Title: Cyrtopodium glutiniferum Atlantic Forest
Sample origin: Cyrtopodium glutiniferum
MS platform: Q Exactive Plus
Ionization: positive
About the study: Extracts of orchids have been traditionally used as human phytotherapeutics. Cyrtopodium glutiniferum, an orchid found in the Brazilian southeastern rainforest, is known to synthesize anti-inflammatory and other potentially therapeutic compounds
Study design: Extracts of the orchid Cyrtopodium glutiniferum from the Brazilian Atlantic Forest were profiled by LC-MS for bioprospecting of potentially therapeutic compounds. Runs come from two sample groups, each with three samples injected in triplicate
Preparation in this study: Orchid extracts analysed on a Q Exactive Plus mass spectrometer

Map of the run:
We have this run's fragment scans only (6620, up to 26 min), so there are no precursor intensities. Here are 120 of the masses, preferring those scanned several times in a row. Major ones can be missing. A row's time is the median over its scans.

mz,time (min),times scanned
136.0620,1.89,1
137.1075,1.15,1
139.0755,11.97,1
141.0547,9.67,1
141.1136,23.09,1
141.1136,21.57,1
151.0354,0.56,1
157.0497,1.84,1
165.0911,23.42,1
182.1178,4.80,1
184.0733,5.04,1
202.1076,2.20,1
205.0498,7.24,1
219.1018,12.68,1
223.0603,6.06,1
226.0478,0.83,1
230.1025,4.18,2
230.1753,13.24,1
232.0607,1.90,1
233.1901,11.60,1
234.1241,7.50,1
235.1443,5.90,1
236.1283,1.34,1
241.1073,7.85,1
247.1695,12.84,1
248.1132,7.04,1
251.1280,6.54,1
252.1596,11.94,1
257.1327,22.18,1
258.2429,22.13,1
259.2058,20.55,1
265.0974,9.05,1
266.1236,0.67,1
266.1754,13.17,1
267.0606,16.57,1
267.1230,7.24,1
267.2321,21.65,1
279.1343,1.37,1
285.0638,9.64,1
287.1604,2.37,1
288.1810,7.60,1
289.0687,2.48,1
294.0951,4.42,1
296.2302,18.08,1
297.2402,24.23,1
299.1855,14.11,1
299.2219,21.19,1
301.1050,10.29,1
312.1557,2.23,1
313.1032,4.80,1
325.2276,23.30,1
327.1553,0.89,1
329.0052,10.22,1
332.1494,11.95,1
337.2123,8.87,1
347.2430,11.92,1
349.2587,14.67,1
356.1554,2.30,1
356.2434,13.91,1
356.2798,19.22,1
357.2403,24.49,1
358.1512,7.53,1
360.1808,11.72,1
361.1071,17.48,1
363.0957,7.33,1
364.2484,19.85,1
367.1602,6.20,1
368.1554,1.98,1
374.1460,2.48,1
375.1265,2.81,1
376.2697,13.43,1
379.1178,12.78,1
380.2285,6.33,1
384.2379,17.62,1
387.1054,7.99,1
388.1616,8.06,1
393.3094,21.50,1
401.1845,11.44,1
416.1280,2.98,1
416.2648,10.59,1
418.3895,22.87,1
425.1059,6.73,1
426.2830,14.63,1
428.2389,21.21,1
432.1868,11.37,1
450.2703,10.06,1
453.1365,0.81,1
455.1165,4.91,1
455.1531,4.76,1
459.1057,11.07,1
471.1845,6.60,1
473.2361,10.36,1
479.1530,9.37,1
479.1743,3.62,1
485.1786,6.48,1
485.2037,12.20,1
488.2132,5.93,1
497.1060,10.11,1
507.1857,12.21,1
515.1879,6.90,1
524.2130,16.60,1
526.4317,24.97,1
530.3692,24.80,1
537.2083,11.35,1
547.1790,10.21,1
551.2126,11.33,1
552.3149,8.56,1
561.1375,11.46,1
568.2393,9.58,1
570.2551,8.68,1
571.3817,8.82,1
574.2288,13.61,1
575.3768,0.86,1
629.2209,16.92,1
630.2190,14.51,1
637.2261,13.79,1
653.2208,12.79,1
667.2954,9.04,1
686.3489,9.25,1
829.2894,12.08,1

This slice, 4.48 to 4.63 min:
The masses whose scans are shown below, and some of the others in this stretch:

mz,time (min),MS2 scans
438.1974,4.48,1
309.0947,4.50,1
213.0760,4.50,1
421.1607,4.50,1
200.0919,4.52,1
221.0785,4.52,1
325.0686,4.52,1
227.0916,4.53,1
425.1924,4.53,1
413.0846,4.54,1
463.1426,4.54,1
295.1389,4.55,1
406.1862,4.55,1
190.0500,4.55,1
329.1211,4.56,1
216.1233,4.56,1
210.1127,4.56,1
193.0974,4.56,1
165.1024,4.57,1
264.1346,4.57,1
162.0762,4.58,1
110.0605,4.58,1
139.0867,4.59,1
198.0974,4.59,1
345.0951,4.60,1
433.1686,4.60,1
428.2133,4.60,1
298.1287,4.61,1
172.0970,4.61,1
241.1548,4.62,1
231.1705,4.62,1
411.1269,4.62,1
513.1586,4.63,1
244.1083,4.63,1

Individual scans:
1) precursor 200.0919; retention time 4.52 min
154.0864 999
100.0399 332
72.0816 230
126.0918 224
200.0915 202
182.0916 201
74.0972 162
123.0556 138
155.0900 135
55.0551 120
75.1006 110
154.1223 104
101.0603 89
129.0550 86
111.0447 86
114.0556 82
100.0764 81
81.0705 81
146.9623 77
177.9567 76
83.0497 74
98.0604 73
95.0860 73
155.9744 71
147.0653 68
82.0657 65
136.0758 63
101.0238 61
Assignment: Composition C9H14NO4+; not identified further. Likely class: Carboxylic acids and derivatives.
Peak formulas, by exact mass:
  55.0551 C4H7+
  72.0816 C4H10N+
  81.0705 C6H9+
  82.0657 C5H8N+
  83.0497 C5H7O+
  95.0860 C7H11+
  98.0604 C5H8NO+
  100.0399 C4H6NO2+
  100.0764 C5H10NO+
  101.0238 C4H5O3+ loss of C5H9NO
  101.0603 C5H9O2+ loss of C4H5NO2
  111.0447 C6H7O2+ loss of C3H7NO2
  114.0556 C5H8NO2+ loss of C4H6O2
  126.0918 C7H12NO+ loss of C2H2O3
  129.0550 C6H9O3+ loss of C3H5NO
  136.0758 C8H10NO+ loss of CH2O2 + H2O
  147.0653 C6H11O4+ loss of C3H3N
  154.0864 C8H12NO2+ loss of CH2O2
  200.0915 precursor

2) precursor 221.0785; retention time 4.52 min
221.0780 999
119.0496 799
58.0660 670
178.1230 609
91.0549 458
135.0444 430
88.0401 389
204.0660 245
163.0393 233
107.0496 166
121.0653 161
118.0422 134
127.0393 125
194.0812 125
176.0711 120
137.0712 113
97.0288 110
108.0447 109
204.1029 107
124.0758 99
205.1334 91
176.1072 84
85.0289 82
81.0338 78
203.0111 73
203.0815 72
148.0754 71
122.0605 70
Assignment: Ion formula probably C10H14NaO4+. Another ion of the same compound would help confirm this.

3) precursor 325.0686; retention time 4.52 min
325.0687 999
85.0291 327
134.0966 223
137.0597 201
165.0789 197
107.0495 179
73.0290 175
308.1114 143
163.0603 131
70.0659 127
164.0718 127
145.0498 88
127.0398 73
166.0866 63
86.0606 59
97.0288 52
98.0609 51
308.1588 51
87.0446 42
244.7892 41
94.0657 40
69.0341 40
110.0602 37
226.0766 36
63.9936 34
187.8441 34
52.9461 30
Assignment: By mass alone: 145.0498 C6H9O4+, 134.0966 C9H12N+, 127.0398 C6H7O3+, 110.0602 C6H8NO+, 107.0495 C7H7O+, 97.0288 C5H5O2+, 94.0657 C6H8N+, 87.0446 C4H7O2+, 86.0606 C4H8NO+, 85.0291 C4H5O2+, 73.0290 C3H5O2+, 70.0659 C4H8N+, 69.0341 C4H5O+. Possible markers: 70.0659 (proline immonium). No confident formula. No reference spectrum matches.

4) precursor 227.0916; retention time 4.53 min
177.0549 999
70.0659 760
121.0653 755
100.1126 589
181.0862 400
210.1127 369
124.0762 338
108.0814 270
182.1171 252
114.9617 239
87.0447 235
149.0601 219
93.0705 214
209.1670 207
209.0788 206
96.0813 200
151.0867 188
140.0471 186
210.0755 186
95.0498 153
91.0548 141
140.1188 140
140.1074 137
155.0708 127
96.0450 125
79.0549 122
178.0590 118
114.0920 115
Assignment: Neutral losses: CH2O2 to 181.0862, C5H8O4 to 95.0498. By mass alone: 155.0708 C8H11O3+, 151.0867 C8H11N2O+, 124.0762 C7H10NO+, 121.0653 C8H9O+, 108.0814 C7H10N+, 96.0813 C6H10N+, 96.0450 C5H6NO+, 95.0498 C6H7O+, 93.0705 C7H9+, 91.0548 C7H7+, 87.0447 C4H7O2+, 79.0549 C6H7+. No confident formula. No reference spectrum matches.

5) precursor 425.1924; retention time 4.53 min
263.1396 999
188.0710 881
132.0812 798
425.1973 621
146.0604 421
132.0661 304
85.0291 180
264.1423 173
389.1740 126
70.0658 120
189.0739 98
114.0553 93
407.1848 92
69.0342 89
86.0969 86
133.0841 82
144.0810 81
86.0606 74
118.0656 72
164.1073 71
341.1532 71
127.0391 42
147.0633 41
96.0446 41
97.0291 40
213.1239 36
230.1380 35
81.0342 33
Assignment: Neutral losses: C6H10O5 to 263.1396. Candidate ion formulas, none certain: C20H29N2O8+ 0.72. Top candidate: [M+H]+ of C20H28N2O8. Assuming C20H29N2O8+: peaks explained: 263.1396 C14H19N2O3+, 188.0710 C11H10NO2+, 164.1073 C10H14NO+, 146.0604 C9H8NO+, 144.0810 C10H10N+, 132.0812 C9H10N+, 132.0661 C5H10NO3+, 127.0391 C6H7O3+, 118.0656 C8H8N+, 114.0553 C5H8NO2+, 97.0291 C5H5O2+, 96.0446 C5H6NO+, 86.0969 C5H12N+, 86.0606 C4H8NO+, 85.0291 C4H5O2+, 70.0658 C4H8N+, 69.0342 C4H5O+. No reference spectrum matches.

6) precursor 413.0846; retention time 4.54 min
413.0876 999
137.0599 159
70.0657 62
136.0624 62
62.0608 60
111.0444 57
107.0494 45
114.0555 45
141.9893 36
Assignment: By mass alone: 136.0624 C5H6N5+, 114.0555 C5H8NO2+, 111.0444 C6H7O2+, 107.0494 C7H7O+, 70.0657 C4H8N+. Possible markers: 136.0624 (protonated adenine), 70.0657 (proline immonium). No confident formula. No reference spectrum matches.

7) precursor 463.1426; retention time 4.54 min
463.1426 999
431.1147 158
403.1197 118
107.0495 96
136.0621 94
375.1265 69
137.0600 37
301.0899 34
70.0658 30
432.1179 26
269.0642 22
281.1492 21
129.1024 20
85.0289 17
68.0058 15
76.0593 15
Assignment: Neutral losses: C6H10O5 to 301.0899. By mass alone: 136.0621 C5H6N5+, 129.1024 C6H13N2O+, 107.0495 C7H7O+, 85.0289 C4H5O2+, 70.0658 C4H8N+. Possible markers: 136.0621 (protonated adenine), 70.0658 (proline immonium). No confident formula. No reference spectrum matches.

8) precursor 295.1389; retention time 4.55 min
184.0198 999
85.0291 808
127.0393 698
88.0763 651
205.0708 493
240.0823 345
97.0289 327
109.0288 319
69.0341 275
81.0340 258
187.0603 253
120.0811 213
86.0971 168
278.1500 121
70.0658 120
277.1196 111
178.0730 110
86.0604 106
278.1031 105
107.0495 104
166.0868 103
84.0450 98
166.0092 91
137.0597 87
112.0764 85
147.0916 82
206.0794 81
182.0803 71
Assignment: By mass alone: 120.0811 C8H10N+, 112.0764 C6H10NO+, 88.0763 C4H10NO+, 86.0971 C5H12N+, 86.0604 C4H8NO+, 85.0291 C4H5O2+, 84.0450 C4H6NO+, 81.0340 C5H5O+, 70.0658 C4H8N+, 69.0341 C4H5O+. Possible markers: 120.0811 (phenylalanine immonium), 86.0971 (leucine or isoleucine immonium). No confident formula. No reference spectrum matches.

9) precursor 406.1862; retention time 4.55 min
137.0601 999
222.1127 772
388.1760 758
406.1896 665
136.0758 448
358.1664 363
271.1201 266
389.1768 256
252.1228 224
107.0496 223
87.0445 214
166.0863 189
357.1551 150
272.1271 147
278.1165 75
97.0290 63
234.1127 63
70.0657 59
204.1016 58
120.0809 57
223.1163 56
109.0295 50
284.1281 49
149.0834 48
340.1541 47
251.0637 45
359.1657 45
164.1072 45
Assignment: Ion formula probably C21H28NO7+.
Peak formulas, by exact mass:
  70.0657 C4H8N+
  87.0445 C4H7O2+
  97.0290 C5H5O2+
  107.0496 C7H7O+
  109.0295 C6H5O2+
  120.0809 C8H10N+
  136.0758 C8H10NO+
  137.0601 C8H9O2+
  164.1072 C10H14NO+
  166.0863 C9H12NO2+
  222.1127 C12H16NO3+
  234.1127 C13H16NO3+
  272.1271 C13H20O6+•
  358.1664 C20H24NO5+ loss of CH4O2
  388.1760 C21H26NO6+ loss of H2O
  406.1896 precursor

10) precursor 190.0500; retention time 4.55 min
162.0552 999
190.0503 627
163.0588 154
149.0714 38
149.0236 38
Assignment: C10H8NO3+; most likely C10H7NO3 as [M+H]+. No structure assigned.
Peak formulas, by exact mass:
  162.0552 C9H8NO2+ loss of CO
  190.0503 precursor
Candidates for C10H7NO3 [M+H]+, with the chance of each:
  Kynurenic acid, O=C(O)c1cc(=O)c2ccccc2[nH]1 (22%)
  other (78%)

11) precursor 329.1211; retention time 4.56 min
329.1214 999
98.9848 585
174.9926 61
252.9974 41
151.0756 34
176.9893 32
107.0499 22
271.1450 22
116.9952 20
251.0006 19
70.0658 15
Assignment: Ion formula probably C13H22NaO8+.
Peak formulas, by exact mass:
  151.0756 C9H11O2+
  329.1214 precursor

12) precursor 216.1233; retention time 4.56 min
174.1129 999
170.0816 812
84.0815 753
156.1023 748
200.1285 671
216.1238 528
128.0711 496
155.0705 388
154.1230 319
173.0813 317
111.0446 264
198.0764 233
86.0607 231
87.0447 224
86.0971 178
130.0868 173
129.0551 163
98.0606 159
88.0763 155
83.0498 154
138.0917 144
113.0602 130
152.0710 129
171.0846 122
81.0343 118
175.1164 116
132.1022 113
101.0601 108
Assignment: Composition C10H18NO4+; not identified further.
Peak formulas, by exact mass:
  81.0343 C5H5O+
  83.0498 C5H7O+
  84.0815 C5H10N+
  86.0607 C4H8NO+
  86.0971 C5H12N+
  87.0447 C4H7O2+
  88.0763 C4H10NO+
  98.0606 C5H8NO+
  101.0601 C5H9O2+
  111.0446 C6H7O2+
  113.0602 C6H9O2+
  128.0711 C6H10NO2+ loss of C4H8O2
  129.0551 C6H9O3+ loss of C4H9NO
  130.0868 C6H12NO2+ loss of C4H6O2
  132.1022 C6H14NO2+ loss of C4H4O2
  138.0917 C8H12NO+ loss of C2H6O3
  152.0710 C8H10NO2+
  154.1230 C9H16NO+ loss of CH2O3
  155.0705 C8H11O3+ loss of C2H7NO
  156.1023 C8H14NO2+ loss of C2H4O2
  170.0816 C8H12NO3+ loss of C2H6O
  173.0813 C8H13O4+ loss of C2H5N
  174.1129 C8H16NO3+ loss of C2H2O
  216.1238 precursor

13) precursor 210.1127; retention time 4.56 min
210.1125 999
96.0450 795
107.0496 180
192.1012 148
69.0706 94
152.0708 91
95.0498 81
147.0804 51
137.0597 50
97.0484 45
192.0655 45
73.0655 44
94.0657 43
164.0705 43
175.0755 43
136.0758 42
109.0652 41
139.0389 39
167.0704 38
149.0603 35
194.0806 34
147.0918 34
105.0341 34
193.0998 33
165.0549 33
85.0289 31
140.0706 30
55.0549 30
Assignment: C11H16NO3+; most likely C11H15NO3 as [M+H]+. No structure assigned.
Peak formulas, by exact mass:
  69.0706 C5H9+
  73.0655 C4H9O+
  94.0657 C6H8N+
  95.0498 C6H7O+
  96.0450 C5H6NO+
  105.0341 C7H5O+
  107.0496 C7H7O+
  109.0652 C7H9O+
  136.0758 C8H10NO+ loss of C3H6O2
  137.0597 C8H9O2+ loss of C3H7NO
  139.0389 C7H7O3+ loss of C4H9N
  147.0804 C10H11O+ loss of CH5NO2
  149.0603 C9H9O2+ loss of C2H7NO
  152.0708 C8H10NO2+ loss of C3H6O
  164.0705 C9H10NO2+ loss of C2H6O
  165.0549 C9H9O3+ loss of C2H7N
  167.0704 C9H11O3+ loss of C2H5N
  175.0755 C11H11O2+ loss of H2O + NH3
  210.1125 precursor

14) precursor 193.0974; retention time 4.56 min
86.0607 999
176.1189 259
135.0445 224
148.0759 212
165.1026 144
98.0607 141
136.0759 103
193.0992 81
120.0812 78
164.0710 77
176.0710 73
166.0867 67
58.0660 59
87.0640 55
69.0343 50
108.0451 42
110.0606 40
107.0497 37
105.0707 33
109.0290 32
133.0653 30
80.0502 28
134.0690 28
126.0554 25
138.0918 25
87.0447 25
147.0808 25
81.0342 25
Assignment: Composition C10H13N2O2+; not identified further.
Peak formulas, by exact mass:
  58.0660 C3H8N+
  69.0343 C4H5O+
  86.0607 C4H8NO+
  98.0607 C5H8NO+ loss of C5H5NO
  108.0451 C6H6NO+ loss of C4H7NO
  110.0606 C6H8NO+ loss of C4H5NO
  120.0812 C8H10N+ loss of C2H3NO2
  135.0445 C8H7O2+ loss of C2H6N2
  136.0759 C8H10NO+ loss of C2H3NO
  148.0759 C9H10NO+ loss of CH3NO
  164.0710 C9H10NO2+ loss of CH3N
  165.1026 C9H13N2O+ loss of CO
  166.0867 C9H12NO2+ loss of HCN
  176.0710 C10H10NO2+ loss of NH3
  193.0992 precursor

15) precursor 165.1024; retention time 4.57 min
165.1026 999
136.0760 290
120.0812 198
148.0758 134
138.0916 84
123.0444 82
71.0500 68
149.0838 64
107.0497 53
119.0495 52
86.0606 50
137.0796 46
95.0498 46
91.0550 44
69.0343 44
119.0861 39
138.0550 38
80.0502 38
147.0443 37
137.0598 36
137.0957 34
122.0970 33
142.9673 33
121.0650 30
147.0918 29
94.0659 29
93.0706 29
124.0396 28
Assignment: Composition C9H13N2O+; not identified further.
Peak formulas, by exact mass:
  69.0343 C4H5O+ loss of C5H8N2
  71.0500 C4H7O+ loss of C5H6N2
  80.0502 C5H6N+ loss of C4H7NO
  86.0606 C4H8NO+ loss of C5H5N
  91.0550 C7H7+ loss of C2H6N2O
  93.0706 C7H9+ loss of C2H4N2O
  94.0659 C6H8N+ loss of C3H5NO
  95.0498 C6H7O+ loss of C3H6N2
  107.0497 C7H7O+ loss of C2H6N2
  119.0495 C8H7O+ loss of CH6N2
  120.0812 C8H10N+ loss of CH3NO
  121.0650 C8H9O+ loss of CH4N2
  122.0970 C8H12N+ loss of HNCO
  136.0760 C8H10NO+ loss of CH3N
  138.0916 C8H12NO+ loss of HCN
  147.0918 C9H11N2+ loss of H2O
  148.0758 C9H10NO+ loss of NH3
  149.0838 C9H11NO+•
  165.1026 precursor

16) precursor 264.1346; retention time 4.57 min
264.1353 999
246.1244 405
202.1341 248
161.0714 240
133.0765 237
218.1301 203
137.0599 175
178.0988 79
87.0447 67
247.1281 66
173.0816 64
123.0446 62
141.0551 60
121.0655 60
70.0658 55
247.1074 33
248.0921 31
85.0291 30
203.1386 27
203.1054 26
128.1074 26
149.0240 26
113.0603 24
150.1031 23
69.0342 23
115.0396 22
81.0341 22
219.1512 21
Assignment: Composition C13H18N3O3+; not identified further.
Peak formulas, by exact mass:
  69.0342 C4H5O+
  70.0658 C4H8N+
  81.0341 C5H5O+
  85.0291 C4H5O2+
  87.0447 C4H7O2+
  113.0603 C6H9O2+
  115.0396 C5H7O3+
  121.0655 C8H9O+
  123.0446 C7H7O2+
  128.1074 C7H14NO+
  133.0765 C8H9N2+
  137.0599 C8H9O2+
  141.0551 C7H9O3+
  149.0240 C8H5O3+
  150.1031 C8H12N3+
  161.0714 C9H9N2O+
  178.0988 C9H12N3O+ loss of C4H6O2
  202.1341 C12H16N3+ loss of CH2O3
  218.1301 C12H16N3O+ loss of CH2O2
  246.1244 C13H16N3O2+ loss of H2O
  264.1353 precursor

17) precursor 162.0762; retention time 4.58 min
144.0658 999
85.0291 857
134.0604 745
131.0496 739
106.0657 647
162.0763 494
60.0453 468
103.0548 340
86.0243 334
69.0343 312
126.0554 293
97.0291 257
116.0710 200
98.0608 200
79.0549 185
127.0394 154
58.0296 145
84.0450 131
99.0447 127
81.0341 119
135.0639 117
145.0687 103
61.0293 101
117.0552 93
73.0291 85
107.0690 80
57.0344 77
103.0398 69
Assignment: Composition C6H12NO4+; not identified further.
Peak formulas, by exact mass:
  57.0344 C3H5O+
  58.0296 C2H4NO+
  60.0453 C2H6NO+
  61.0293 C2H5O2+
  69.0343 C4H5O+ loss of C2H7NO3
  73.0291 C3H5O2+ loss of C3H7NO2
  81.0341 C5H5O+
  84.0450 C4H6NO+ loss of C2H6O3
  85.0291 C4H5O2+ loss of C2H7NO2
  86.0243 C3H4NO2+ loss of C3H8O2
  97.0291 C5H5O2+
  98.0608 C5H8NO+ loss of CH2O2 + H2O
  99.0447 C5H7O2+ loss of CH5NO2
  103.0398 C4H7O3+ loss of C2H5NO
  116.0710 C5H10NO2+ loss of CH2O2
  117.0552 C5H9O3+ loss of CH3NO
  126.0554 C6H8NO2+ loss of 2 H2O
  127.0394 C6H7O3+ loss of H2O + NH3
  144.0658 C6H10NO3+ loss of H2O
  162.0763 precursor
Candidates, with the chance of each:
  2-amino-3,4,5,6-tetrahydroxyhexanal, NC(C=O)C(O)C(O)C(O)CO as [M+H-H2O]+ (11%)
  Glucosamine, NC1C(O)OC(CO)C(O)C1O as [M+H-H2O]+ (5%)
  3-amino-2,3-dideoxy-scyllo-inosose, NC1CC(=O)C(O)C(O)C1O as [M+H]+ (3%)
  other (81%)

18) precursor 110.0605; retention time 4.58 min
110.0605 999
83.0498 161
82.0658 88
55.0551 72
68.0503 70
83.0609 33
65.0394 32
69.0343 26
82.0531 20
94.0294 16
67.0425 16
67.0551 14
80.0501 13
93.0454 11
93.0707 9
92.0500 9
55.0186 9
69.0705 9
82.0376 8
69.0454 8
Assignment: Composition C6H8NO+; not identified further.
Peak formulas, by exact mass:
  55.0186 C3H3O+ loss of C3H5N
  55.0551 C4H7+ loss of C2HNO
  65.0394 C5H5+ loss of CH3NO
  67.0551 C5H7+ loss of HNCO
  68.0503 C4H6N+ loss of C2H2O
  69.0343 C4H5O+ loss of C2H3N
  80.0501 C5H6N+ loss of CH2O
  82.0658 C5H8N+ loss of CO
  83.0498 C5H7O+ loss of HCN
  92.0500 C6H6N+ loss of H2O
  94.0294 C5H4NO+ loss of CH4
  110.0605 precursor

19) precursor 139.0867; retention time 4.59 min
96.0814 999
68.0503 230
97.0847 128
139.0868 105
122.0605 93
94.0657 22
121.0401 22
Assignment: C7H11N2O+; most likely C7H10N2O as [M+H]+. No structure assigned.
Peak formulas, by exact mass:
  68.0503 C4H6N+ loss of C3H5NO
  96.0814 C6H10N+ loss of HNCO
  122.0605 C7H8NO+ loss of NH3
  139.0868 precursor

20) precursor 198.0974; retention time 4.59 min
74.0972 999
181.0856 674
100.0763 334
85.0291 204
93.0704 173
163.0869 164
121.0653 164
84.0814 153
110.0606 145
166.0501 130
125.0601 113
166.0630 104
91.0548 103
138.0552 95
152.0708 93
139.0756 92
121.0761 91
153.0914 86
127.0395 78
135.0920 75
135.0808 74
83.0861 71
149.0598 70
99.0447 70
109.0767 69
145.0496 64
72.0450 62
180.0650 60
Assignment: Ion formula probably C6H16NO6+.

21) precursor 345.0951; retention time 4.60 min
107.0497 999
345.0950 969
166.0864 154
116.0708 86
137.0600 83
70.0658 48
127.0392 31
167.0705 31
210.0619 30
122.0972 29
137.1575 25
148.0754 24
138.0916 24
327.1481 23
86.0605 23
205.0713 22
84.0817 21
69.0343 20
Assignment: By mass alone: 116.0708 C5H10NO2+, 107.0497 C7H7O+. No confident formula. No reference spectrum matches.

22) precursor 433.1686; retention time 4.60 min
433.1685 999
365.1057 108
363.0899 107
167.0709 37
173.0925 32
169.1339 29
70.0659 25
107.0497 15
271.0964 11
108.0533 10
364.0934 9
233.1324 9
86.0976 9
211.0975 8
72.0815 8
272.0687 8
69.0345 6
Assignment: By mass alone: 173.0925 C7H13N2O3+, 169.1339 C9H17N2O+, 167.0709 C9H11O3+, 107.0497 C7H7O+, 72.0815 C4H10N+, 70.0659 C4H8N+. Possible markers: 70.0659 (proline immonium). No confident formula. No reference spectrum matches.

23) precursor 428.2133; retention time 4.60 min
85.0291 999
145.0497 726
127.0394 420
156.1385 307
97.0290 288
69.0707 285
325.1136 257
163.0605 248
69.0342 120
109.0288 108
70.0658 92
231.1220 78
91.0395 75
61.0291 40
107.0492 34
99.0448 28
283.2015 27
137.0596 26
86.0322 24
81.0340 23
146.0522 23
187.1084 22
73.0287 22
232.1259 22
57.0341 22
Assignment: Composition C17H34NO11+; not identified further.
Peak formulas, by exact mass:
  61.0291 C2H5O2+
  69.0342 C4H5O+
  69.0707 C5H9+
  85.0291 C4H5O2+
  91.0395 C3H7O3+
  97.0290 C5H5O2+
  109.0288 C6H5O2+
  127.0394 C6H7O3+
  145.0497 C6H9O4+
  156.1385 C9H18NO+
  163.0605 C6H11O5+
  325.1136 C12H21O10+

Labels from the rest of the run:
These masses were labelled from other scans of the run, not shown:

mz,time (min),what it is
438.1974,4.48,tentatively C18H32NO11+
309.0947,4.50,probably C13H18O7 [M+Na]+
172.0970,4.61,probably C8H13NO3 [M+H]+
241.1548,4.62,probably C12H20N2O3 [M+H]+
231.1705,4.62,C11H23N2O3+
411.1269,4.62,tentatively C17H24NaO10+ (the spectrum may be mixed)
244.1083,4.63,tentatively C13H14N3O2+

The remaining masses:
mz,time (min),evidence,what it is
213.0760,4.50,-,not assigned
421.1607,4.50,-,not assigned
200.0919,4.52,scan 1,C9H14NO4+
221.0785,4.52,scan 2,tentatively C10H14NaO4+
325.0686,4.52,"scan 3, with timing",probably [M+K]+ of the molecule that gives 309.0947 (C13H18O7)
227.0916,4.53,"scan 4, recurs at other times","not assigned (perhaps background, or a peak's tail)"
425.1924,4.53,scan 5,not assigned
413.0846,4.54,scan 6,not assigned
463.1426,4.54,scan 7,not assigned
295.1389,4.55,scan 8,not assigned
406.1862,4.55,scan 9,tentatively C21H28NO7+
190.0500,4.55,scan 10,probably C10H7NO3 [M+H]+
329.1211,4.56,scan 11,tentatively C13H22NaO8+
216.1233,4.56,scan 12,C10H18NO4+
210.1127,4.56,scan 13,probably C11H15NO3 [M+H]+
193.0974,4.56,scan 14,C10H13N2O2+
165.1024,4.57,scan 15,C9H13N2O+
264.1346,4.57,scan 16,C13H18N3O3+
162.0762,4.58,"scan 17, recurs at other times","C6H12NO4+ (perhaps background, or a peak's tail)"
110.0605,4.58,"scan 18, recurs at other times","C6H8NO+ (perhaps background, or a peak's tail)"
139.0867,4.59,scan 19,probably C7H10N2O [M+H]+
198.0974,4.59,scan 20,tentatively C6H16NO6+
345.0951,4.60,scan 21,not assigned
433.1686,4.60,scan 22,not assigned
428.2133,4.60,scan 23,C17H34NO11+
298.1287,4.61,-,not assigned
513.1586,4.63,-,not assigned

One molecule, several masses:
- At 4.50 min, 2 masses probably come from one molecule, C13H18O7: 309.0947 [M+Na]+ and 325.0686 [M+K]+.